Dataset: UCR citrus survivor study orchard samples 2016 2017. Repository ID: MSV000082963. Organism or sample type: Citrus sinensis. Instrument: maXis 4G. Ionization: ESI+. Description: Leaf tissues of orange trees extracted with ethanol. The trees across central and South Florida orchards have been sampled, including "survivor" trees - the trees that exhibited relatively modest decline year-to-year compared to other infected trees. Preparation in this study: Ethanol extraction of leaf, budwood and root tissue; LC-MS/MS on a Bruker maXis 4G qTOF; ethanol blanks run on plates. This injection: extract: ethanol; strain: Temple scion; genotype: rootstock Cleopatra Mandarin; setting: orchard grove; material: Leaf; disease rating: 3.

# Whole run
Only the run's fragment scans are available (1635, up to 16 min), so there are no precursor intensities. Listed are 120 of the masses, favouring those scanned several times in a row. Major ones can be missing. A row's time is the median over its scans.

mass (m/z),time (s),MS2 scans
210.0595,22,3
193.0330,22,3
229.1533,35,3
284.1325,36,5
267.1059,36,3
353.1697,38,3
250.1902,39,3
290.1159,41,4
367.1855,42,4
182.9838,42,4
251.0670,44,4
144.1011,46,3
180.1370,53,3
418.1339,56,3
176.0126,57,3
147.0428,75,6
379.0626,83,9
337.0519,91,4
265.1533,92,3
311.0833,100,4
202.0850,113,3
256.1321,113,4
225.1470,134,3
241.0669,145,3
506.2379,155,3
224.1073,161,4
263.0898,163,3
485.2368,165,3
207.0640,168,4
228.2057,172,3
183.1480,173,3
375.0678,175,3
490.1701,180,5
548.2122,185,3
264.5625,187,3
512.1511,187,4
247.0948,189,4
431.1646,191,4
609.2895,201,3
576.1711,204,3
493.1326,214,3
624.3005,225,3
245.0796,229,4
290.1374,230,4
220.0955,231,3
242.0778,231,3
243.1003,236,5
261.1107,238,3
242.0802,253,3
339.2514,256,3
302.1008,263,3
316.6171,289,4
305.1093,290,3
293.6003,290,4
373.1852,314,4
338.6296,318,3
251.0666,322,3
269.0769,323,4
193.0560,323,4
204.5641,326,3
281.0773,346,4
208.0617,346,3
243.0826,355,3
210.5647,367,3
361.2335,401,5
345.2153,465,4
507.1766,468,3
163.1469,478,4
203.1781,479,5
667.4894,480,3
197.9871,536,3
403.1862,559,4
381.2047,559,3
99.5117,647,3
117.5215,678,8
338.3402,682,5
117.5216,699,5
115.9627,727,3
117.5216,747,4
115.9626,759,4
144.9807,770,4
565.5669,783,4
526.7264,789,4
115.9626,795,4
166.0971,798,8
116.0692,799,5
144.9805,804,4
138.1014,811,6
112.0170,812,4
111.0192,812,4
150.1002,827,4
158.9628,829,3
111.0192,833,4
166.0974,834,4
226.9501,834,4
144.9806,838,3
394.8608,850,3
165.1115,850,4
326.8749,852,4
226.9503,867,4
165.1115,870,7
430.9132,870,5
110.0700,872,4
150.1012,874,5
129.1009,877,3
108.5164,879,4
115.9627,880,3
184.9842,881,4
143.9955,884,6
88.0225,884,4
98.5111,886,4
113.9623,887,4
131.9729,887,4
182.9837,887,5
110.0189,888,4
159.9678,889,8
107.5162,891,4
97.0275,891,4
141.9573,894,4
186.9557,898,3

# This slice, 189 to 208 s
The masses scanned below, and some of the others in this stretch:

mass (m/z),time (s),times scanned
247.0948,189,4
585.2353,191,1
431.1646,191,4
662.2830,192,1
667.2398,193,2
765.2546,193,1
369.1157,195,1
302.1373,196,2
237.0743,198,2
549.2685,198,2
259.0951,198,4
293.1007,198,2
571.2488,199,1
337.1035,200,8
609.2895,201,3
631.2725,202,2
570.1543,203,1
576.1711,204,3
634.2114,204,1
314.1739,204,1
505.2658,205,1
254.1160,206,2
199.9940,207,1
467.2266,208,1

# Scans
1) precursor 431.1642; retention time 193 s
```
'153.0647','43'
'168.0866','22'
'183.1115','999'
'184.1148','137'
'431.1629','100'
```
Candidate ion formulas, none certain: C22H27N2O5S+, score 0.23. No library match.

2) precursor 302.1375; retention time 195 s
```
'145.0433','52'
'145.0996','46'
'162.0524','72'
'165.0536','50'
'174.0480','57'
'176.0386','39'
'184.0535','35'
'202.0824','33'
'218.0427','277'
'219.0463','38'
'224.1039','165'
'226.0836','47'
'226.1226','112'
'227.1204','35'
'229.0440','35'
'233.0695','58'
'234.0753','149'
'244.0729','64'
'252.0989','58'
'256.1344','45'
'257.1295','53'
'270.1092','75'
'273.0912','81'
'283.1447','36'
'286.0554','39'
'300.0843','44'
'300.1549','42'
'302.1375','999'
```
Ion formula probably C17H20NO4+.

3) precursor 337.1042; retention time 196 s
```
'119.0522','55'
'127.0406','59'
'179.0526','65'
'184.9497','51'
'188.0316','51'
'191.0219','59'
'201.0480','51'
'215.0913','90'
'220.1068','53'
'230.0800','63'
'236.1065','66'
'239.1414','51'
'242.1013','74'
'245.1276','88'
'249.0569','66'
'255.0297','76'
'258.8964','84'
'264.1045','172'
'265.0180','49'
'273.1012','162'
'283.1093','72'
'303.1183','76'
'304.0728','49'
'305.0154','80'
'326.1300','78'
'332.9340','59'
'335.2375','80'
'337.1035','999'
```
Ion formula probably C20H17O5+. A better scan would help confirm this.

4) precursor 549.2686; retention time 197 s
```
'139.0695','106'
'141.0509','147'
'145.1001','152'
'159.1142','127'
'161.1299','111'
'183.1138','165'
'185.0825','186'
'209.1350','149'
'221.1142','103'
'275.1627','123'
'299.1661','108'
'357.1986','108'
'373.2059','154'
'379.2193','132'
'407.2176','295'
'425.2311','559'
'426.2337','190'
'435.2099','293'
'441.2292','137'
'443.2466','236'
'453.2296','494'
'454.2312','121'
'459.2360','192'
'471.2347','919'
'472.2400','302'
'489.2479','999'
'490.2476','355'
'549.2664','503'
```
Ion formula probably C29H41O10+. (p = 0.60).
Peak assignments: 145.1001: C11H13+ | 159.1142: C12H15+ | 161.1299: C12H17+ | 209.1350: C9H21O5+ | 221.1142: C13H17O3+ | 275.1627: C17H23O3+ | 299.1661: C12H27O8+ | 373.2059: C15H33O10+ | 407.2176: C26H31O4+ | 425.2311: C26H33O5+ | 435.2099: C27H31O5+ | 459.2360: C26H35O7+ | 471.2347: C27H35O7+ | 489.2479: C27H37O8+ | 549.2664: C29H41O10+ precursor

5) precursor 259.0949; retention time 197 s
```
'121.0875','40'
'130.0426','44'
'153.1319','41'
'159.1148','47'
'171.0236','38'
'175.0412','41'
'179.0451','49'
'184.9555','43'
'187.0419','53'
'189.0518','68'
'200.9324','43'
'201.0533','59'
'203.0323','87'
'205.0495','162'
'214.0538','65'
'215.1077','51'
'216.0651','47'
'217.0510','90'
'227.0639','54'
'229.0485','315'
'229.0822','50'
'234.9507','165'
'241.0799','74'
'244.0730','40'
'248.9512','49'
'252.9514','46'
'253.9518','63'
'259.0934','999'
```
Ion formula probably C15H15O4+.

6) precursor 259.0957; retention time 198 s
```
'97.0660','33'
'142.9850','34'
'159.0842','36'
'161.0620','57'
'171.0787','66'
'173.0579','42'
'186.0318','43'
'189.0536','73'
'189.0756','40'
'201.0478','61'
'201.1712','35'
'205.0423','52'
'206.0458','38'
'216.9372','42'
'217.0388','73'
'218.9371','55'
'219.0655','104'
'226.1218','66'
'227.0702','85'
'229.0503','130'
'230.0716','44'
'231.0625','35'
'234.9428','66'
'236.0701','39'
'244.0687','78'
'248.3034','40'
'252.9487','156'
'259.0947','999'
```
Likely formula C15H14O4 ([M+H]+, ion C15H15O4+).

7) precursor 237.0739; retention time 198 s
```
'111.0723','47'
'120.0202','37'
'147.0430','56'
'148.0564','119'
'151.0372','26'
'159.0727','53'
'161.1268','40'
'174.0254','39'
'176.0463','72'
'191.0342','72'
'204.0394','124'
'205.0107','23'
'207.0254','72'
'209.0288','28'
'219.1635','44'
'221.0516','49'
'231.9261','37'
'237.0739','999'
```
The ion is C12H13O5+. A better scan would help confirm this.

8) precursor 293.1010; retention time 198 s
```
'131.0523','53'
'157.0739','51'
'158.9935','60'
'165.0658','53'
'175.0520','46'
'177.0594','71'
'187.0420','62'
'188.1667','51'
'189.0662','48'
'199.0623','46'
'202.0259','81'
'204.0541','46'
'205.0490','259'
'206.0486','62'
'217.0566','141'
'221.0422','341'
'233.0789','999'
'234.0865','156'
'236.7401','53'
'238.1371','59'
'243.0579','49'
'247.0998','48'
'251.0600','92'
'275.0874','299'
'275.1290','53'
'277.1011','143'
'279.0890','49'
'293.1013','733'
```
Ion formula probably C15H17O6+. (p = 0.85).
Peak assignments: 205.0490: C11H9O4+ | 221.0422: C11H9O5+ | 233.0789: C13H13O4+ | 275.0874: C15H15O5+ | 293.1013: C15H17O6+ precursor

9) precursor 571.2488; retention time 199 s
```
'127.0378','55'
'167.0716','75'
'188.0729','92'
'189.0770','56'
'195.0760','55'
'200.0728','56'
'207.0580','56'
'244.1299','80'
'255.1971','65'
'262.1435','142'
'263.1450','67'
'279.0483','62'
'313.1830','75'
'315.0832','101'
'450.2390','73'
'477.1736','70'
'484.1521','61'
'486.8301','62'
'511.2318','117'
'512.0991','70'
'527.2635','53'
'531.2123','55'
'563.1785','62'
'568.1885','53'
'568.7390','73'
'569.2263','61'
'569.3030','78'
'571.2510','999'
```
Ion formula probably C29H40NaO10+. Another ion of the same compound would help confirm this.

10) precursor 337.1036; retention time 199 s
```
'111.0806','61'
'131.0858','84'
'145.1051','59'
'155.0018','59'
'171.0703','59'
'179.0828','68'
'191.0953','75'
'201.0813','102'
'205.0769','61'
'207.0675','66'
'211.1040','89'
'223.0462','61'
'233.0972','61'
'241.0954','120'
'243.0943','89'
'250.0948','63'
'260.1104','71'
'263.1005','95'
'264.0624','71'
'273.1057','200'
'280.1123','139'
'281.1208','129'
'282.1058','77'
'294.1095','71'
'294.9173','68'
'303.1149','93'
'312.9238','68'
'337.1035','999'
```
Ion formula probably C20H17O5+. A better scan would help confirm this.

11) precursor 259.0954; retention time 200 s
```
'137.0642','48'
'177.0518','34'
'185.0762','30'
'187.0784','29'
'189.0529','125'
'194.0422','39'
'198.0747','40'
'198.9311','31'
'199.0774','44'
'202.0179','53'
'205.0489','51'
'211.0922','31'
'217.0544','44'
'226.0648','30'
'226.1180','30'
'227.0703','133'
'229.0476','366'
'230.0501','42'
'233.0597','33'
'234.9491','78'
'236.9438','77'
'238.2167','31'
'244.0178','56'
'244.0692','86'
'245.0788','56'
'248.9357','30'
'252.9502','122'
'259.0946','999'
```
Ion formula probably C15H15O4+. (p = 0.89).
Candidates for C15H14O4 [M+H]+, with the chance of each: 4-methoxy-8,8-dimethylpyrano[2,3-f]chromen-2-one, COc1cc(=O)oc2c3c(ccc12)OC(C)(C)C=C3, p=9% | 5-Methoxyseselin, COc1cc2c(c3oc(=O)ccc13)C=CC(C)(C)O2, p=7% | Xanthoxyletin, COc1c2c(cc3oc(=O)ccc13)OC(C)(C)C=C2, p=4% | other, p=80%
Peak assignments: 177.0518: C10H9O3+ | 189.0529: C11H9O3+ | 205.0489: C11H9O4+ | 227.0703: C14H11O3+ | 229.0476: C13H9O4+ | 245.0788: C14H13O4+ | 259.0946: C15H15O4+ precursor

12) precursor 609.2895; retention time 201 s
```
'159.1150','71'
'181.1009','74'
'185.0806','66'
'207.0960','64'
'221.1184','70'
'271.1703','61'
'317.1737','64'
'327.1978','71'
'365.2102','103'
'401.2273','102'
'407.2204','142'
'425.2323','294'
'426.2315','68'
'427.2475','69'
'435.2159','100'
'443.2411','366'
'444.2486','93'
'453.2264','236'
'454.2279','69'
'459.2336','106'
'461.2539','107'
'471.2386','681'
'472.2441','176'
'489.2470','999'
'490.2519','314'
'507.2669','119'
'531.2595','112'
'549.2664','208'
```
Ion formula probably C31H45O12+. (p = 0.80).
Peak assignments: 159.1150: C12H15+ | 181.1009: C14H13+ | 185.0806: C9H13O4+ | 317.1737: C19H25O4+ | 327.1978: C14H31O8+ | 365.2102: C24H29O3+ | 401.2273: C24H33O5+ | 435.2159: C20H35O10+ | 443.2411: C26H35O6+ | 453.2264: C20H37O11+ | 459.2336: C26H35O7+ | 489.2470: C27H37O8+ | 531.2595: C29H39O9+ | 549.2664: C29H41O10+

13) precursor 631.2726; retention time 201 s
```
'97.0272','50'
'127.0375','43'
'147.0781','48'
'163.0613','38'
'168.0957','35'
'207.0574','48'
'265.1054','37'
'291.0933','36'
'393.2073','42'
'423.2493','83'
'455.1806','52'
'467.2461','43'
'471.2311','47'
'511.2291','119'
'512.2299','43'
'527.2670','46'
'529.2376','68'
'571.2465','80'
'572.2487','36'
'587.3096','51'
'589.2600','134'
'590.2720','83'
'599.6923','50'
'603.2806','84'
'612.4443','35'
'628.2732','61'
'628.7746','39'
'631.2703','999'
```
Ion formula probably C31H44NaO12+. (p = 0.58).
Candidates for C31H44O12 [M+Na]+, with the chance of each: CCC(C)(OC(C)=O)C(=O)OC1C(O)CC2C(C)(C3CC4C=COC4O3)C(C)CC(OC(C)=O)C2(COC(C)=O)C12CO2, p=10% | other, p=90%
Peak assignments: 97.0272: C5H5O2+ | 127.0375: C6H7O3+ | 265.1054: C14H17O5+ | 571.2465: C29H40NaO10+ | 631.2703: C31H44NaO12+ precursor

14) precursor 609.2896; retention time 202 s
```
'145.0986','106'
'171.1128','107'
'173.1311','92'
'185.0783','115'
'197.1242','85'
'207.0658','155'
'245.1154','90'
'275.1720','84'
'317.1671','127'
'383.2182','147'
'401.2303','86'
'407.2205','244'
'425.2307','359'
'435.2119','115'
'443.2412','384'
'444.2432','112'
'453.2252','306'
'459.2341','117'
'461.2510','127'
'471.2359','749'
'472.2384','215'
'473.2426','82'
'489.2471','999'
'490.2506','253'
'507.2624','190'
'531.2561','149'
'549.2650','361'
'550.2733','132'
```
Ion formula probably C31H45O12+. (p = 0.80).
Peak assignments: 173.1311: C13H17+ | 185.0783: C9H13O4+ | 245.1154: C15H17O3+ | 383.2182: C24H31O4+ | 401.2303: C24H33O5+ | 425.2307: C26H33O5+ | 443.2412: C26H35O6+ | 459.2341: C26H35O7+ | 461.2510: C26H37O7+ | 471.2359: C27H35O7+ | 489.2471: C27H37O8+ | 531.2561: C29H39O9+ | 549.2650: C29H41O10+

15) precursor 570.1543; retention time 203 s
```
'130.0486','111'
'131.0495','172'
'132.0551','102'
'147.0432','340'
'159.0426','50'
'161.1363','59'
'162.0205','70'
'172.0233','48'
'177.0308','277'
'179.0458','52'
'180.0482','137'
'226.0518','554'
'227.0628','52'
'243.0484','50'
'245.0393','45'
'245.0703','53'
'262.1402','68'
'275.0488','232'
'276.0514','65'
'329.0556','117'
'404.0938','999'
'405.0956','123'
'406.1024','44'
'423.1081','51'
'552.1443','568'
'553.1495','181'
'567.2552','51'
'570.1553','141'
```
Candidate ion formulas, none certain: C27H28N3O9S+, score 0.09. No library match.

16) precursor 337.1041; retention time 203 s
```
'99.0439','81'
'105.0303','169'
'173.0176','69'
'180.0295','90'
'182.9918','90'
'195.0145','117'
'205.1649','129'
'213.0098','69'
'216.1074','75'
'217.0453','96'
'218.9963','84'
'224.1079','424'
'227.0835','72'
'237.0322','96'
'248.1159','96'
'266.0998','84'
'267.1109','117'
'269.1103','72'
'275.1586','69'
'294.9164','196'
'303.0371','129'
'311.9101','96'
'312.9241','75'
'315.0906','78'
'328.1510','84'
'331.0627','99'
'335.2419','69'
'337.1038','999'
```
Ion formula probably C20H17O5+. A better scan would help confirm this. Some main peaks are unassigned, so the spectrum may be mixed.

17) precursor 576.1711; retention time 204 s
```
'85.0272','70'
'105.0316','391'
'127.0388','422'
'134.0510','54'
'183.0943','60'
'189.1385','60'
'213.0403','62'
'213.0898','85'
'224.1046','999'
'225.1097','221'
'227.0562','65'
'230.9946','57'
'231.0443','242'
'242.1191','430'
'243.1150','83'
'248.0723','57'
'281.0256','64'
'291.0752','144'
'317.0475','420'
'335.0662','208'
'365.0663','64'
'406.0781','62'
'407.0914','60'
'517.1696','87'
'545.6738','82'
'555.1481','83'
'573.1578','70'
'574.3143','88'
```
Likely formula C27H29NO13 ([M+H]+, ion C27H30NO13+). (p = 0.81).
Peak assignments: 85.0272: C4H5O2+ | 105.0316: C7H5O+ | 127.0388: C6H7O3+ | 213.0898: C14H13O2+ | 224.1046: C15H14NO+ | 243.1150: C19H15+ | 281.0256: C12H9O8+ | 317.0475: C12H13O10+ | 365.0663: C13H17O12+ | 407.0914: C19H19O10+ | 517.1696: C26H29O11+

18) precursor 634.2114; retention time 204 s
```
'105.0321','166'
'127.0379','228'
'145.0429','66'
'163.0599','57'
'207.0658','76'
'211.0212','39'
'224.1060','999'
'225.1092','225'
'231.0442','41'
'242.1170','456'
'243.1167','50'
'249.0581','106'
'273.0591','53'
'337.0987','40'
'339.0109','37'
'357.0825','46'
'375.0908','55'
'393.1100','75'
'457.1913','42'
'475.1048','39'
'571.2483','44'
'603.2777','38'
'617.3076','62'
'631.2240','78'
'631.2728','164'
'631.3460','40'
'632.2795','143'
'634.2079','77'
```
Candidate ion formulas, none certain: C30H36NO14+, score 0.15. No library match.

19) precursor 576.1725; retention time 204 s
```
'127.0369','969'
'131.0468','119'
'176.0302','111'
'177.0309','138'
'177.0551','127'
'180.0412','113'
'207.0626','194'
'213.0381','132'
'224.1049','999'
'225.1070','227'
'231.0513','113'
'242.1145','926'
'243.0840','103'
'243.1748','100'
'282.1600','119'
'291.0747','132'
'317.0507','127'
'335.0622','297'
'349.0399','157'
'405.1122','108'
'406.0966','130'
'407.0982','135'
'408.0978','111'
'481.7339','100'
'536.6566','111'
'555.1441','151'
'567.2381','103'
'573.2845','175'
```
Ion formula probably C27H30NO13+. (p = 0.60).
Peak assignments: 127.0369: C6H7O3+ | 131.0468: C9H7O+ | 207.0626: C11H11O4+ | 213.0381: C9H9O6+ | 224.1049: C15H14NO+ | 242.1145: C15H16NO2+ | 243.0840: C11H15O6+ | 243.1748: C17H23O+ | 405.1122: C20H21O9+ | 406.0966: C15H20NO12+

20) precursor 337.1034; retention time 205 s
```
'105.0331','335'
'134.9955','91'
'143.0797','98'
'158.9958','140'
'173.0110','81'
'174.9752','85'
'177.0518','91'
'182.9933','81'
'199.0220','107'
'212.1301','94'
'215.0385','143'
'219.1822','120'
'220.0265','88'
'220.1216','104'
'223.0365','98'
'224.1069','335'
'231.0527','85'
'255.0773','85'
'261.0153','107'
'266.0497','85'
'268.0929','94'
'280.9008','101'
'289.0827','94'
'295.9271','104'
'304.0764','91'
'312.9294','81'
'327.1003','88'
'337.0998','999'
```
Ion formula probably C18H18NaO5+. Another ion of the same compound would help confirm this.

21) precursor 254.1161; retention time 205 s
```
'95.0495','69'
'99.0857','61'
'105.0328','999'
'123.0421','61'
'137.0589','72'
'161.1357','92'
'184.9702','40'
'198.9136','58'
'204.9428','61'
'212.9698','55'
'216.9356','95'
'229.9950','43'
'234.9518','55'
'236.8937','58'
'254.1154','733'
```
Ion formula probably C16H16NO2+. (p = 0.63).
Peak assignments: 95.0495: C6H7O+ | 105.0328: C7H5O+ | 123.0421: C7H7O2+ | 137.0589: C8H9O2+ | 254.1154: C16H16NO2+ precursor

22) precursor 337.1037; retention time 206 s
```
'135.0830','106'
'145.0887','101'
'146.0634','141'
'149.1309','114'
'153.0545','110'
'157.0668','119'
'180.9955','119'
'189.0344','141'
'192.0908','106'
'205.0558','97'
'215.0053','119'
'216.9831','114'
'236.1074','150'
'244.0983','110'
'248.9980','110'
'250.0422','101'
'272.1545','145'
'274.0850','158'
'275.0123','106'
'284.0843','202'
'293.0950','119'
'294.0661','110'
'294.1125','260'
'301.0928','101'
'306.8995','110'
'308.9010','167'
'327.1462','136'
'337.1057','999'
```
Ion formula probably C20H17O5+. A better scan would help confirm this. Some main peaks are unassigned, so the spectrum may be mixed.

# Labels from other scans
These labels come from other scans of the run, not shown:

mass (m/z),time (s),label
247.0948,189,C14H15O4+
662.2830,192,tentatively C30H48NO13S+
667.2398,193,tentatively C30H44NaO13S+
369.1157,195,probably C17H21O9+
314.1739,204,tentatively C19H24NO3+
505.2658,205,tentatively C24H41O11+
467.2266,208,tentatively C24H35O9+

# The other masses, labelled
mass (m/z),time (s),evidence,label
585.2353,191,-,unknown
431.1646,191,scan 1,unknown
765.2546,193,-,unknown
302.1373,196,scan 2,tentatively C17H20NO4+
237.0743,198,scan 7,probably C12H13O5+
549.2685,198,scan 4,tentatively C29H41O10+
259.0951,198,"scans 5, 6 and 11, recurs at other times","probably C15H14O4 [M+H]+ (perhaps background, or a peak's tail)"
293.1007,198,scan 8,tentatively C15H17O6+
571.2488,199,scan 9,tentatively C29H40NaO10+
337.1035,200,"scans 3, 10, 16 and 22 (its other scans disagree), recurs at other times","tentatively C20H17O5+ (perhaps background, or a peak's tail)"
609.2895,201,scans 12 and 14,tentatively C31H45O12+
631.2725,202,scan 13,tentatively C31H44NaO12+
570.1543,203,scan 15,unknown
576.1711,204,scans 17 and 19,probably C27H29NO13 [M+H]+
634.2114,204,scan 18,unknown
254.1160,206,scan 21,tentatively C16H16NO2+
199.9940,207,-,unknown